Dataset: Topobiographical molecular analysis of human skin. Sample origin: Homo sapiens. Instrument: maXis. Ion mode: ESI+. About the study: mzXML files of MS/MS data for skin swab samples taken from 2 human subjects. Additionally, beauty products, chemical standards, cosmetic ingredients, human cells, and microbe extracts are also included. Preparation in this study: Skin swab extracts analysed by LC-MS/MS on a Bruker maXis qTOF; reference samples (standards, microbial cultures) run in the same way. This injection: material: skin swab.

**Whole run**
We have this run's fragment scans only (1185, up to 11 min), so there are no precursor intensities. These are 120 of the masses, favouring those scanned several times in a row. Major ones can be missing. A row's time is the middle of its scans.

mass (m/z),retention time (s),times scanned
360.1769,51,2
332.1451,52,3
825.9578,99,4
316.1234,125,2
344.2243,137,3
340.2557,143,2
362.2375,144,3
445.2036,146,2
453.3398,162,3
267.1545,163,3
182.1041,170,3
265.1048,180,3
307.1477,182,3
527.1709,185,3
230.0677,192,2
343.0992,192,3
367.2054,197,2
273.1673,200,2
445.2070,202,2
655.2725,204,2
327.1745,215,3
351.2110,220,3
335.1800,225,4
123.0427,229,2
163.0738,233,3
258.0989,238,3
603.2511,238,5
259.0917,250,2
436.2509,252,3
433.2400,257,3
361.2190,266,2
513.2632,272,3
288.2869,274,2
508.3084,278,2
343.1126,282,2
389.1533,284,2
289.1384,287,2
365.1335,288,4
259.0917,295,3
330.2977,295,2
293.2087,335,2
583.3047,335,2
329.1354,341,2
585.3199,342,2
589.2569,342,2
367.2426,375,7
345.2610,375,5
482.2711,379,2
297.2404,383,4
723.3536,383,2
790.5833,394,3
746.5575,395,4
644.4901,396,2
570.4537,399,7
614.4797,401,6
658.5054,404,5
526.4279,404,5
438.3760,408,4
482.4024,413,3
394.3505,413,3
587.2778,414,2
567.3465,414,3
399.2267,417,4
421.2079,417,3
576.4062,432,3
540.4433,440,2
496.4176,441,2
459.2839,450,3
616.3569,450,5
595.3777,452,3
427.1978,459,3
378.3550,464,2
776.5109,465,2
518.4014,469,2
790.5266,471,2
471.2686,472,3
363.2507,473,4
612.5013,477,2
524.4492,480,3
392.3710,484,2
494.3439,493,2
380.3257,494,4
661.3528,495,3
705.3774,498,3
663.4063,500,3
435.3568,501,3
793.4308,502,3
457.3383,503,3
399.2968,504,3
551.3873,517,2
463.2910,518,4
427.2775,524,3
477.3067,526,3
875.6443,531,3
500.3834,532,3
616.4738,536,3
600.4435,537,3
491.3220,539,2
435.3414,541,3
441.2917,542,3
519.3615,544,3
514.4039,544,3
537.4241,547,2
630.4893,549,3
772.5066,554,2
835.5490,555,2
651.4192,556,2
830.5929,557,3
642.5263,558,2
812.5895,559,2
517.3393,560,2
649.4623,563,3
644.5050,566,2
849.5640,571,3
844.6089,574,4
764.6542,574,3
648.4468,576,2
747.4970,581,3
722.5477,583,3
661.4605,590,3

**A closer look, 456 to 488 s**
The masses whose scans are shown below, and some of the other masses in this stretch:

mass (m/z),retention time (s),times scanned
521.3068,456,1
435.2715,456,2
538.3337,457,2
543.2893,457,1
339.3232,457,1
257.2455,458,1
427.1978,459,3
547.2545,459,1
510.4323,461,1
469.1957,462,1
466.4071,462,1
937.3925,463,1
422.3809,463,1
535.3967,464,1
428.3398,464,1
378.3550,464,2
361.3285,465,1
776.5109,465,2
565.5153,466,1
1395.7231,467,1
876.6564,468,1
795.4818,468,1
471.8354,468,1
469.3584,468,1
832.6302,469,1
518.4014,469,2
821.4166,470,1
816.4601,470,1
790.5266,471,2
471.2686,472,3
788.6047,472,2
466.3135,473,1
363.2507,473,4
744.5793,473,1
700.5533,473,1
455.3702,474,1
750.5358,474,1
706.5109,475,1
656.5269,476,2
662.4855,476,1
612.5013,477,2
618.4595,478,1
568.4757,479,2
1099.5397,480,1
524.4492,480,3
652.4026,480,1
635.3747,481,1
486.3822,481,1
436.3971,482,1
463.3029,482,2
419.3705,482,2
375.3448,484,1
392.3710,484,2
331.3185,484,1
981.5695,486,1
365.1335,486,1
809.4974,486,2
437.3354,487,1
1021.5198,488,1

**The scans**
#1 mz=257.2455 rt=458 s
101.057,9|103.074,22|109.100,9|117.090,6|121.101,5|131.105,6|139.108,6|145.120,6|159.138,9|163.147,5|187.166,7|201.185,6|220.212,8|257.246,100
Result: Ion C16H33O2+, likely [M+H]+ of C16H32O2; structure open. This scan alone may not settle the call.
Assigned peaks: 257.246 = C16H33O2+ precursor; 201.185 = C12H25O2+ loss of C4H8; 187.166 = C11H23O2+ loss of C5H10; 159.138 = C9H19O2+ loss of C7H14; 145.120 = C8H17O2+; 131.105 = C7H15O2+; 121.101 = C9H13+; 117.090 = C6H13O2+; 109.100 = C8H13+; 103.074 = C5H11O2+; 101.057 = C5H9O2+
Chance of each structure for C16H32O2 [M+H]+: Methyl pentadecanoate, CCCCCCCCCCCCCCC(=O)OC, p=0.34; none of these, p=0.66

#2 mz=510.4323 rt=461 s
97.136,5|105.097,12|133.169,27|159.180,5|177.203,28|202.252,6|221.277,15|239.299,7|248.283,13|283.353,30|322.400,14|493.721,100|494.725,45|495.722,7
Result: Tentative composition C27H60NO7+. This scan alone may not settle the call. Some main peaks are unassigned, so the spectrum may be mixed.

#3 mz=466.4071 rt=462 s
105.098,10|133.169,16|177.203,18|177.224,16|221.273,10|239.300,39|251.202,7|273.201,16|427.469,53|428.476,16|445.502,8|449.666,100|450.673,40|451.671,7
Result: Tentative composition C25H56NO6+. This scan alone may not settle the call. Some main peaks are unassigned, so the spectrum may be mixed.

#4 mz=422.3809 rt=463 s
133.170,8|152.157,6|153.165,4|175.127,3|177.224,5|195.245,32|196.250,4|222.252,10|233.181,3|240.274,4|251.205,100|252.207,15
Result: Composition C23H52NO5+; not identified further. This scan alone may not settle the call. Some main peaks are unassigned, so the spectrum may be mixed.

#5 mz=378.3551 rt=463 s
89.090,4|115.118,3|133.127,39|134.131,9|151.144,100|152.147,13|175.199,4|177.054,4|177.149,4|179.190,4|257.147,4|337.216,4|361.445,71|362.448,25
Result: Composition C21H48NO4+; not identified further. This scan alone may not settle the call. Some main peaks are unassigned, so the spectrum may be mixed.

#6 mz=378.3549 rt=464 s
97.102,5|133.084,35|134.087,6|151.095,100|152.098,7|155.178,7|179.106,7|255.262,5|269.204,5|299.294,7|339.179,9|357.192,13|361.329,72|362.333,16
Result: Ion C21H48NO4+, likely [M+NH4]+ of C21H44O4; structure open. This scan alone may not settle the call.
Assigned peaks: 361.329 = C21H45O4+ loss of NH3; 299.294 = C19H39O2+; 155.178 = C11H23+; 151.095 = C6H15O4+; 97.102 = C7H13+
Chance of each structure for C21H44O4 [M+NH4]+: 2-[2-(2-pentadecoxyethoxy)ethoxy]ethanol, CCCCCCCCCCCCCCCOCCOCCOCCO, p=0.19; CC(C)CCCCCCCCCCCCOCCOCCOCCO (in silico), p=0.03; none of these, p=0.78

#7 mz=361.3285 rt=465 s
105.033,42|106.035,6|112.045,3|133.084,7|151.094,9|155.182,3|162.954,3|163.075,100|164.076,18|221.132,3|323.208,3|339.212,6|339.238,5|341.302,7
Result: Elutes with scan 6, and together they fit one molecule, C21H44O4, as [M+NH4]+ there and [M+H]+ here. So this ion is probably C21H45O4+.

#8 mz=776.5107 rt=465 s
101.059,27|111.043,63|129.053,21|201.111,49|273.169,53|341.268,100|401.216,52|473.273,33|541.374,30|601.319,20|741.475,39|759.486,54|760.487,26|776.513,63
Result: Tentative composition C40H74NO13+.
Assigned peaks: 776.513 = C40H74NO13+ precursor; 759.486 = C40H71O13+ loss of NH3; 741.475 = C40H69O12+ loss of H2O + NH3; 541.374 = C30H53O8+; 473.273 = C24H41O9+; 401.216 = C20H33O8+; 341.268 = C20H37O4+; 273.169 = C14H25O5+; 201.111 = C10H17O4+; 129.053 = C6H9O3+; 111.043 = C6H7O2+; 101.059 = C5H9O2+

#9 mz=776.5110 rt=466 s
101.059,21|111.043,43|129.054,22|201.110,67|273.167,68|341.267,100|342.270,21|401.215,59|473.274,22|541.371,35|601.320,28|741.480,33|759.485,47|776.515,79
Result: Ion C40H74NO13+, likely [M+NH4]+ of C40H70O13; structure open.
Assigned peaks: 776.515 = C40H74NO13+ precursor; 759.485 = C40H71O13+ loss of NH3; 741.480 = C40H69O12+ loss of H2O + NH3; 541.371 = C30H53O8+; 473.274 = C24H41O9+; 401.215 = C20H33O8+; 341.267 = C20H37O4+; 273.167 = C14H25O5+; 201.110 = C10H17O4+; 129.054 = C6H9O3+; 111.043 = C6H7O2+; 101.059 = C5H9O2+

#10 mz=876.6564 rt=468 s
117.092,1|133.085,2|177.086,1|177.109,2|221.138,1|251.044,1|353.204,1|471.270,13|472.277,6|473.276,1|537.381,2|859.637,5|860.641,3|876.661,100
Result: Composition C44H94NO15+; not identified further. This scan alone may not settle the call.
Assigned peaks: 876.661 = C44H94NO15+ precursor; 859.637 = C44H91O15+ loss of NH3; 221.138 = C10H21O5+; 177.109 = C8H17O4+; 133.085 = C6H13O3+

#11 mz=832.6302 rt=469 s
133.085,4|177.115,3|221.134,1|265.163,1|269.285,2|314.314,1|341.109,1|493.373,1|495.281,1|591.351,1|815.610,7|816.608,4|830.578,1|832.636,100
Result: Composition C42H90NO14+; not identified further. Likely class: Organooxygen compounds. This scan alone may not settle the call.
Assigned peaks: 832.636 = C42H90NO14+ precursor; 816.608 = C41H86NO14+ loss of CH4; 815.610 = C42H87O14+ loss of NH3; 591.351 = C26H55O14+; 269.285 = C18H37O+; 265.163 = C12H25O6+; 133.085 = C6H13O3+

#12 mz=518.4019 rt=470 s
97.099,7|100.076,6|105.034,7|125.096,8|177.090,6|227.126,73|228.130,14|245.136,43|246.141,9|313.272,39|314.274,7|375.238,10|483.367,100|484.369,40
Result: Tentative composition C28H56NO7+.
Assigned peaks: 483.367 = C28H51O6+ loss of H2O + NH3; 375.238 = C19H35O7+; 313.272 = C19H37O3+; 245.136 = C12H21O5+; 227.126 = C12H19O4+; 177.090 = C11H13O2+; 125.096 = C8H13O+; 105.034 = C7H5O+; 97.099 = C7H13+

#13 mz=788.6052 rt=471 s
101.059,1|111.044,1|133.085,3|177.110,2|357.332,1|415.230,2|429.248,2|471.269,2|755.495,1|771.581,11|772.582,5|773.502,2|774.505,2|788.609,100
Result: Tentative composition C40H86NO13+. This scan alone may not settle the call.
Assigned peaks: 788.609 = C40H86NO13+ precursor; 771.581 = C40H83O13+ loss of NH3; 429.248 = C22H37O8+; 415.230 = C21H35O8+; 357.332 = C22H45O3+; 177.110 = C8H17O4+; 133.085 = C6H13O3+; 111.044 = C6H7O2+; 101.059 = C5H9O2+

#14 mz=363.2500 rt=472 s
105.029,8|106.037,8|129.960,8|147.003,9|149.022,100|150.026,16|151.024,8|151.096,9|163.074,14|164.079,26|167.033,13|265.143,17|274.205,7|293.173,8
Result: Ion C22H35O4+, likely [M+H]+ of C22H34O4; structure open. Likely class: Benzene and substituted derivatives.
Assigned peaks: 293.173 = C17H25O4+ loss of C5H10; 265.143 = C15H21O4+ loss of C7H14; 167.033 = C8H7O4+; 163.074 = C10H11O2+; 151.096 = C6H15O4+; 149.022 = C8H5O3+
Chance of each structure for C22H34O4 [M+H]+: diheptyl benzene-1,4-dicarboxylate, CCCCCCCOC(=O)c1ccc(C(=O)OCCCCCCC)cc1, p=0.09; bis(5-methylhexyl) benzene-1,4-dicarboxylate, CC(C)CCCCOC(=O)c1ccc(C(=O)OCCCCC(C)C)cc1, p=0.05; Diheptyl phthalate, CCCCCCCOC(=O)c1ccccc1C(=O)OCCCCCCC, p=0.05; bis(2,4-dimethylpentan-3-yl) benzene-1,4-dicarboxylate, CC(C)C(OC(=O)c1ccc(C(=O)OC(C(C)C)C(C)C)cc1)C(C)C, p=0.05; bis(2-methylhexyl) benzene-1,4-dicarboxylate, CCCCC(C)COC(=O)c1ccc(C(=O)OCC(C)CCCC)cc1, p=0.03; none of these, p=0.73

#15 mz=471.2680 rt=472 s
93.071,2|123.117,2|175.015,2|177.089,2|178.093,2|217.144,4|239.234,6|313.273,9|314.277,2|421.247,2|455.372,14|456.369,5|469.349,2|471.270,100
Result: Tentative composition C26H40NaO6+. Another ion of the same compound would help confirm this.
Assigned peaks: 471.270 = C26H40NaO6+ precursor; 313.273 = C19H37O3+; 239.234 = C16H31O+; 217.144 = C11H21O4+; 123.117 = C9H15+; 93.071 = C7H9+

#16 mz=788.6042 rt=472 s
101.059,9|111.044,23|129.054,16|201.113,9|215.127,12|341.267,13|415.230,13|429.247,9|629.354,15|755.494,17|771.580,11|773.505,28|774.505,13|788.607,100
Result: Tentative composition C40H86NO13+. This scan alone may not settle the call.
Assigned peaks: 788.607 = C40H86NO13+ precursor; 771.580 = C40H83O13+ loss of NH3; 429.247 = C22H37O8+; 415.230 = C21H35O8+; 341.267 = C20H37O4+; 215.127 = C11H19O4+; 129.054 = C6H9O3+; 111.044 = C6H7O2+; 101.059 = C5H9O2+

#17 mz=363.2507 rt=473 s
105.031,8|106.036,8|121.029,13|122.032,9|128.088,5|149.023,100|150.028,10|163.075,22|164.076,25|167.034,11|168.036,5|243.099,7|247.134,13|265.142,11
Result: Ion C22H35O4+, likely [M+H]+ of C22H34O4; structure open.
Assigned peaks: 265.142 = C15H21O4+ loss of C7H14; 247.134 = C15H19O3+; 167.034 = C8H7O4+; 163.075 = C10H11O2+; 149.023 = C8H5O3+; 121.029 = C7H5O2+
Chance of each structure for C22H34O4 [M+H]+: diheptyl benzene-1,4-dicarboxylate, CCCCCCCOC(=O)c1ccc(C(=O)OCCCCCCC)cc1, p=0.09; bis(5-methylhexyl) benzene-1,4-dicarboxylate, CC(C)CCCCOC(=O)c1ccc(C(=O)OCCCCC(C)C)cc1, p=0.05; Diheptyl phthalate, CCCCCCCOC(=O)c1ccccc1C(=O)OCCCCCCC, p=0.05; bis(2,4-dimethylpentan-3-yl) benzene-1,4-dicarboxylate, CC(C)C(OC(=O)c1ccc(C(=O)OC(C(C)C)C(C)C)cc1)C(C)C, p=0.05; bis(2-methylhexyl) benzene-1,4-dicarboxylate, CCCCC(C)COC(=O)c1ccc(C(=O)OCC(C)CCCC)cc1, p=0.03; none of these, p=0.73

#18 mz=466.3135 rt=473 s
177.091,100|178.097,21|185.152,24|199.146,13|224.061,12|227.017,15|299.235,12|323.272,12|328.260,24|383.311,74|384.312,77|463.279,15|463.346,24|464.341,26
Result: Tentative composition C26H44NO6+. This scan alone may not settle the call.
Assigned peaks: 384.312 = C22H42NO4+ loss of C4H2O2; 383.311 = C23H43O4+ loss of C3HNO2; 328.260 = C22H34NO+; 323.272 = C24H35+; 299.235 = C21H31O+; 199.146 = C15H19+; 185.152 = C11H21O2+; 177.091 = C11H13O2+

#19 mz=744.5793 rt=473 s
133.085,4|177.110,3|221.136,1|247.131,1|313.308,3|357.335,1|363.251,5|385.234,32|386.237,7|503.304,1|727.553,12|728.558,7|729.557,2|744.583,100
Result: Ion C38H82NO12+, likely [M+NH4]+ of C38H78O12; structure open. This scan alone may not settle the call.
Assigned peaks: 744.583 = C38H82NO12+ precursor; 727.553 = C38H79O12+ loss of NH3; 385.234 = C24H33O4+; 363.251 = C22H35O4+; 313.308 = C20H41O2+; 221.136 = C10H21O5+; 177.110 = C8H17O4+; 133.085 = C6H13O3+
Chance of each structure for C38H78O12 [M+NH4]+: CCCCCCCCCCCCCCCCOCCOCCOCCOCCOCCOCCOCCOCCOCCOCCOCCO, p=0.39; none of these, p=0.61

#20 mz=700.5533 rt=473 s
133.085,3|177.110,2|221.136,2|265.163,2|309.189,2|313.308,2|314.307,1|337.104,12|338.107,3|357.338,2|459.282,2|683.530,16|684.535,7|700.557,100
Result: Ion C36H78NO11+, likely [M+NH4]+ of C36H74O11; structure open.
Assigned peaks: 700.557 = C36H78NO11+ precursor; 683.530 = C36H75O11+ loss of NH3; 459.282 = C20H43O11+; 313.308 = C20H41O2+; 309.189 = C14H29O7+; 265.163 = C12H25O6+; 221.136 = C10H21O5+; 177.110 = C8H17O4+; 133.085 = C6H13O3+
Chance of each structure for C36H74O11 [M+NH4]+: CCCCCCCCCCCCCCCCOCCOCCOCCOCCOCCOCCOCCOCCOCCOCCO, p=0.48; none of these, p=0.52

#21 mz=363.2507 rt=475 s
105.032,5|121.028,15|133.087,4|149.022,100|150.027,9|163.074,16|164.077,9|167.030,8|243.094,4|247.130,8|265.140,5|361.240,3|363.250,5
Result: Ion C22H35O4+, likely [M+H]+ of C22H34O4; structure open. Likely class: Benzene and substituted derivatives.
Assigned peaks: 363.250 = C22H35O4+ precursor; 265.140 = C15H21O4+ loss of C7H14; 247.130 = C15H19O3+; 163.074 = C10H11O2+; 149.022 = C8H5O3+; 121.028 = C7H5O2+; 105.032 = C7H5O+
Chance of each structure for C22H34O4 [M+H]+: Diheptyl phthalate, CCCCCCCOC(=O)c1ccccc1C(=O)OCCCCCCC, p=0.34; bis(5-methylhexan-3-yl) benzene-1,2-dicarboxylate, CCC(CC(C)C)OC(=O)c1ccccc1C(=O)OC(CC)CC(C)C, p=0.08; diheptan-2-yl benzene-1,2-dicarboxylate, CCCCCC(C)OC(=O)c1ccccc1C(=O)OC(C)CCCCC, p=0.04; diheptan-4-yl benzene-1,2-dicarboxylate, CCCC(CCC)OC(=O)c1ccccc1C(=O)OC(CCC)CCC, p=0.04; bis(5-methylhexan-2-yl) benzene-1,2-dicarboxylate, CC(C)CCC(C)OC(=O)c1ccccc1C(=O)OC(C)CCC(C)C, p=0.04; none of these, p=0.46

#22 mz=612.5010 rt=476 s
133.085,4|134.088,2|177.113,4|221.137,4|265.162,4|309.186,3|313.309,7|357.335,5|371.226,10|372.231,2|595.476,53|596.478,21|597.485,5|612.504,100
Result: Tentatively CCCCCCCCCCCCCCCCOCCOCCOCCOCCOCCOCCOCCOCCO or a related isomer (C32H66O9, [M+NH4]+).
Assigned peaks: 612.504 = C32H70NO9+ precursor; 595.476 = C32H67O9+ loss of NH3; 371.226 = C16H35O9+; 313.309 = C20H41O2+; 265.162 = C12H25O6+

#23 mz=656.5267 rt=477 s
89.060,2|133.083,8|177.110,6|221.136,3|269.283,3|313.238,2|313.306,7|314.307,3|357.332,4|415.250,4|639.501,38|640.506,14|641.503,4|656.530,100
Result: Ion C34H74NO10+, likely [M+NH4]+ of C34H70O10; structure open.
Assigned peaks: 656.530 = C34H74NO10+ precursor; 639.501 = C34H71O10+ loss of NH3; 415.250 = C18H39O10+; 357.332 = C22H45O3+; 313.306 = C20H41O2+; 269.283 = C18H37O+
Chance of each structure for C34H70O10 [M+NH4]+: CCCCCCCCCCCCCCCCOCCOCCOCCOCCOCCOCCOCCOCCOCCO, p=0.51; none of these, p=0.49

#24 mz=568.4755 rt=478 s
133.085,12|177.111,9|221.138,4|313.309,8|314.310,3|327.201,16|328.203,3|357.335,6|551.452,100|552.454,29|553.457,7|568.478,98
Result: Tentatively CCCCCCCCCCCCCCCCOCCOCCOCCOCCOCCOCCOCCO or a related isomer (C30H62O8, [M+NH4]+). Likely class: Organooxygen compounds.
Assigned peaks: 568.478 = C30H66NO8+ precursor; 551.452 = C30H63O8+ loss of NH3; 327.201 = C14H31O8+

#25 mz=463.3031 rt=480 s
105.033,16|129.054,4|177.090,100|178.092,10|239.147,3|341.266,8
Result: Ion C27H43O6+, likely [M+H]+ of C27H42O6; structure open.
Assigned peaks: 341.266 = C20H37O4+; 177.090 = C11H13O2+; 129.054 = C6H9O3+; 105.033 = C7H5O+

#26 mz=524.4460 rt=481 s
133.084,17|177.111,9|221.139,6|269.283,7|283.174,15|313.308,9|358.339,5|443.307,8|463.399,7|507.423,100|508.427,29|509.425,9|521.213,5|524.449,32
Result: Ion C28H62NO7+, likely [M+NH4]+ of C28H58O7; structure open. Likely class: Organooxygen compounds. This scan alone may not settle the call.
Assigned peaks: 524.449 = C28H62NO7+ precursor; 507.423 = C28H59O7+ loss of NH3; 463.399 = C26H55O6+ loss of C2H7NO; 283.174 = C12H27O7+; 269.283 = C18H37O+
Chance of each structure for C28H58O7 [M+NH4]+: CCCCCCCCCCCCCCCCOCCOCCOCCOCCOCCOCCO, p=0.47; none of these, p=0.53

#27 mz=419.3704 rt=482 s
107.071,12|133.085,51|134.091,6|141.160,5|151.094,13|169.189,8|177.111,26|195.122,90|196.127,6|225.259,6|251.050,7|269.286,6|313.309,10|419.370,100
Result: Ion C24H51O5+, likely [M+H]+ of C24H50O5; structure open.
Assigned peaks: 419.370 = C24H51O5+ precursor; 313.309 = C20H41O2+; 225.259 = C16H33+; 195.122 = C8H19O5+; 151.094 = C6H15O4+; 107.071 = C4H11O3+
Chance of each structure for C24H50O5 [M+H]+: 2-[2-[2-(2-hexadecoxyethoxy)ethoxy]ethoxy]ethanol, CCCCCCCCCCCCCCCCOCCOCCOCCOCCO, p=0.44; CCCCCCC(CCC(CC)CCCC)OCCOCCOCCOCCO, p=0.04; 2-[2-[2-(2-hexadecan-6-yloxyethoxy)ethoxy]ethoxy]ethanol, CCCCCCCCCCC(CCCCC)OCCOCCOCCOCCO, p=0.03; none of these, p=0.49

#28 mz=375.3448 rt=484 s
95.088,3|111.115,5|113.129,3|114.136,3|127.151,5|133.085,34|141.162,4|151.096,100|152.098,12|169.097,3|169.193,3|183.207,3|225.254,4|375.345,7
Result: Tentatively 2-[2-(2-hexadecoxyethoxy)ethoxy]ethanol, CCCCCCCCCCCCCCCCOCCOCCOCCO or a related isomer (C22H46O4, [M+H]+). Likely class: Organooxygen compounds.
Assigned peaks: 375.345 = C22H47O4+ precursor; 225.254 = C16H33+; 151.096 = C6H15O4+; 111.115 = C8H15+

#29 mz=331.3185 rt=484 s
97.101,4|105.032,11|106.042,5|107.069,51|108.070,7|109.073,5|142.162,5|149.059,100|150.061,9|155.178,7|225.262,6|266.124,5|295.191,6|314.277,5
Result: Tentative composition C20H43O3+.

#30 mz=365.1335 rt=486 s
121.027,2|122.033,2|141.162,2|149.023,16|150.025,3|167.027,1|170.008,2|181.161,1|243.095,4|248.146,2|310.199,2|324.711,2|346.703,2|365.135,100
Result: Tentatively Di(propylene glycol) dibenzoate, CC(COCC(C)OC(=O)c1ccccc1)OC(=O)c1ccccc1 (C20H22O5, [M+Na]+). Another ion of the same compound would help confirm this.
Assigned peaks: 365.135 = C20H22NaO5+ precursor; 243.095 = C13H16NaO3+; 149.023 = C8H5O3+; 121.027 = C7H5O2+

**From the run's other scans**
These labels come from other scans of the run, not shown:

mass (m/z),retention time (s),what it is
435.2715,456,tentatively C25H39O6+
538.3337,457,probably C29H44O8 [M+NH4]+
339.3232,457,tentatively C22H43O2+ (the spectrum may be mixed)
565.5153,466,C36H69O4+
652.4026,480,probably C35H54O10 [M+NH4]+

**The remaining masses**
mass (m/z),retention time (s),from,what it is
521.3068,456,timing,probably [M+H]+ of the molecule that gives 538.3337 (C29H44O8)
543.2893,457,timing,probably [M+Na]+ of the molecule that gives 538.3337 (C29H44O8)
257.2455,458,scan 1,probably C16H32O2 [M+H]+
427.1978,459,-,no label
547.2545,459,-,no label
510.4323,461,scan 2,tentatively C27H60NO7+ (the spectrum may be mixed)
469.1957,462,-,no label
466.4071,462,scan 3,tentatively C25H56NO6+ (the spectrum may be mixed)
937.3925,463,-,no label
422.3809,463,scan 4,probably C23H52NO5+ (the spectrum may be mixed)
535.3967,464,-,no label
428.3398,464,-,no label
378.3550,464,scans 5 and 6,probably C21H44O4 [M+NH4]+
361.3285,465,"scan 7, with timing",probably [M+H]+ of the molecule that gives 378.3550 (C21H44O4)
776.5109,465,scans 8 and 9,probably C40H70O13 [M+NH4]+
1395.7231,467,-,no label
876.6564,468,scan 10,"probably C44H94NO15+, in a PEG-type series, so probably a contaminant"
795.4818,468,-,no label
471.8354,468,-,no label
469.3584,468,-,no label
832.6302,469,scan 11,"probably C42H90NO14+, in a PEG-type series, so probably a contaminant"
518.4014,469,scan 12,tentatively C28H56NO7+
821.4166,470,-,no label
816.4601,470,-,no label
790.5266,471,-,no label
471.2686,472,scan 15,tentatively C26H40NaO6+
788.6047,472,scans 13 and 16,"tentatively C40H86NO13+, in a PEG-type series, so probably a contaminant"
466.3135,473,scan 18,tentatively C26H44NO6+
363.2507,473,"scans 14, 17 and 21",probably C22H34O4 [M+H]+
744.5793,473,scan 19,"probably C38H78O12 [M+NH4]+, in a PEG-type series, so probably a contaminant"
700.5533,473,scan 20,"probably C36H74O11 [M+NH4]+, in a PEG-type series, so probably a contaminant"
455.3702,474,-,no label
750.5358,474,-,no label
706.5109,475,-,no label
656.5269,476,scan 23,"probably C34H70O10 [M+NH4]+, in a PEG-type series, so probably a contaminant"
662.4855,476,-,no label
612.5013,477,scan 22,"tentatively CCCCCCCCCCCCCCCCOCCOCCOCCOCCOCCOCCOCCOCCO or an isomer, C32H66O9 [M+NH4]+, usually a lab contaminant"
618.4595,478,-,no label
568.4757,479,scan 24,"tentatively CCCCCCCCCCCCCCCCOCCOCCOCCOCCOCCOCCOCCO or an isomer, C30H62O8 [M+NH4]+, usually a lab contaminant"
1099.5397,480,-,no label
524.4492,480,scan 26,"probably C28H58O7 [M+NH4]+, in a PEG-type series, so probably a contaminant"
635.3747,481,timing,probably [M+H]+ of the molecule that gives 652.4026 (C35H54O10)
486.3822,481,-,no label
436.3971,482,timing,probably [M+NH4]+ of the molecule that gives 419.3705 (C24H50O5)
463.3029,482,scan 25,probably C27H42O6 [M+H]+
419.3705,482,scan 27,probably C24H50O5 [M+H]+
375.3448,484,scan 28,"tentatively 2-[2-(2-hexadecoxyethoxy)ethoxy]ethanol or an isomer, C22H46O4 [M+H]+, usually a lab contaminant"
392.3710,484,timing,"probably [M+NH4]+ of the molecule that gives 375.3448 (tentatively 2-[2-(2-hexadecoxyethoxy)ethoxy]ethanol or an isomer), usually a lab contaminant"
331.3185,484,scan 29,tentatively C20H43O3+
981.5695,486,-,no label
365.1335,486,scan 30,"tentatively Di(propylene glycol) dibenzoate, C20H22O5 [M+Na]+, usually a lab contaminant"
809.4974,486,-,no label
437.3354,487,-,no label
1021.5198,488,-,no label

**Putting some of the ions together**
- At 457 s, 3 masses probably come from one molecule, C29H44O8: 538.3337 [M+NH4]+, 521.3068 [M+H]+ and 543.2893 [M+Na]+.
- At 464 s, 2 masses probably come from one molecule, C21H44O4: 378.3550 [M+NH4]+ and 361.3285 [M+H]+.
- At 480 s, 2 masses probably come from one molecule, C35H54O10: 652.4026 [M+NH4]+ and 635.3747 [M+H]+.
- At 482 s, 2 masses probably come from one molecule, C24H50O5: 419.3705 [M+H]+ and 436.3971 [M+NH4]+.
- At 484 s, 2 masses probably come from one molecule, tentatively 2-[2-(2-hexadecoxyethoxy)ethoxy]ethanol or an isomer (C22H46O4), usually a lab contaminant: 375.3448 [M+H]+ and 392.3710 [M+NH4]+.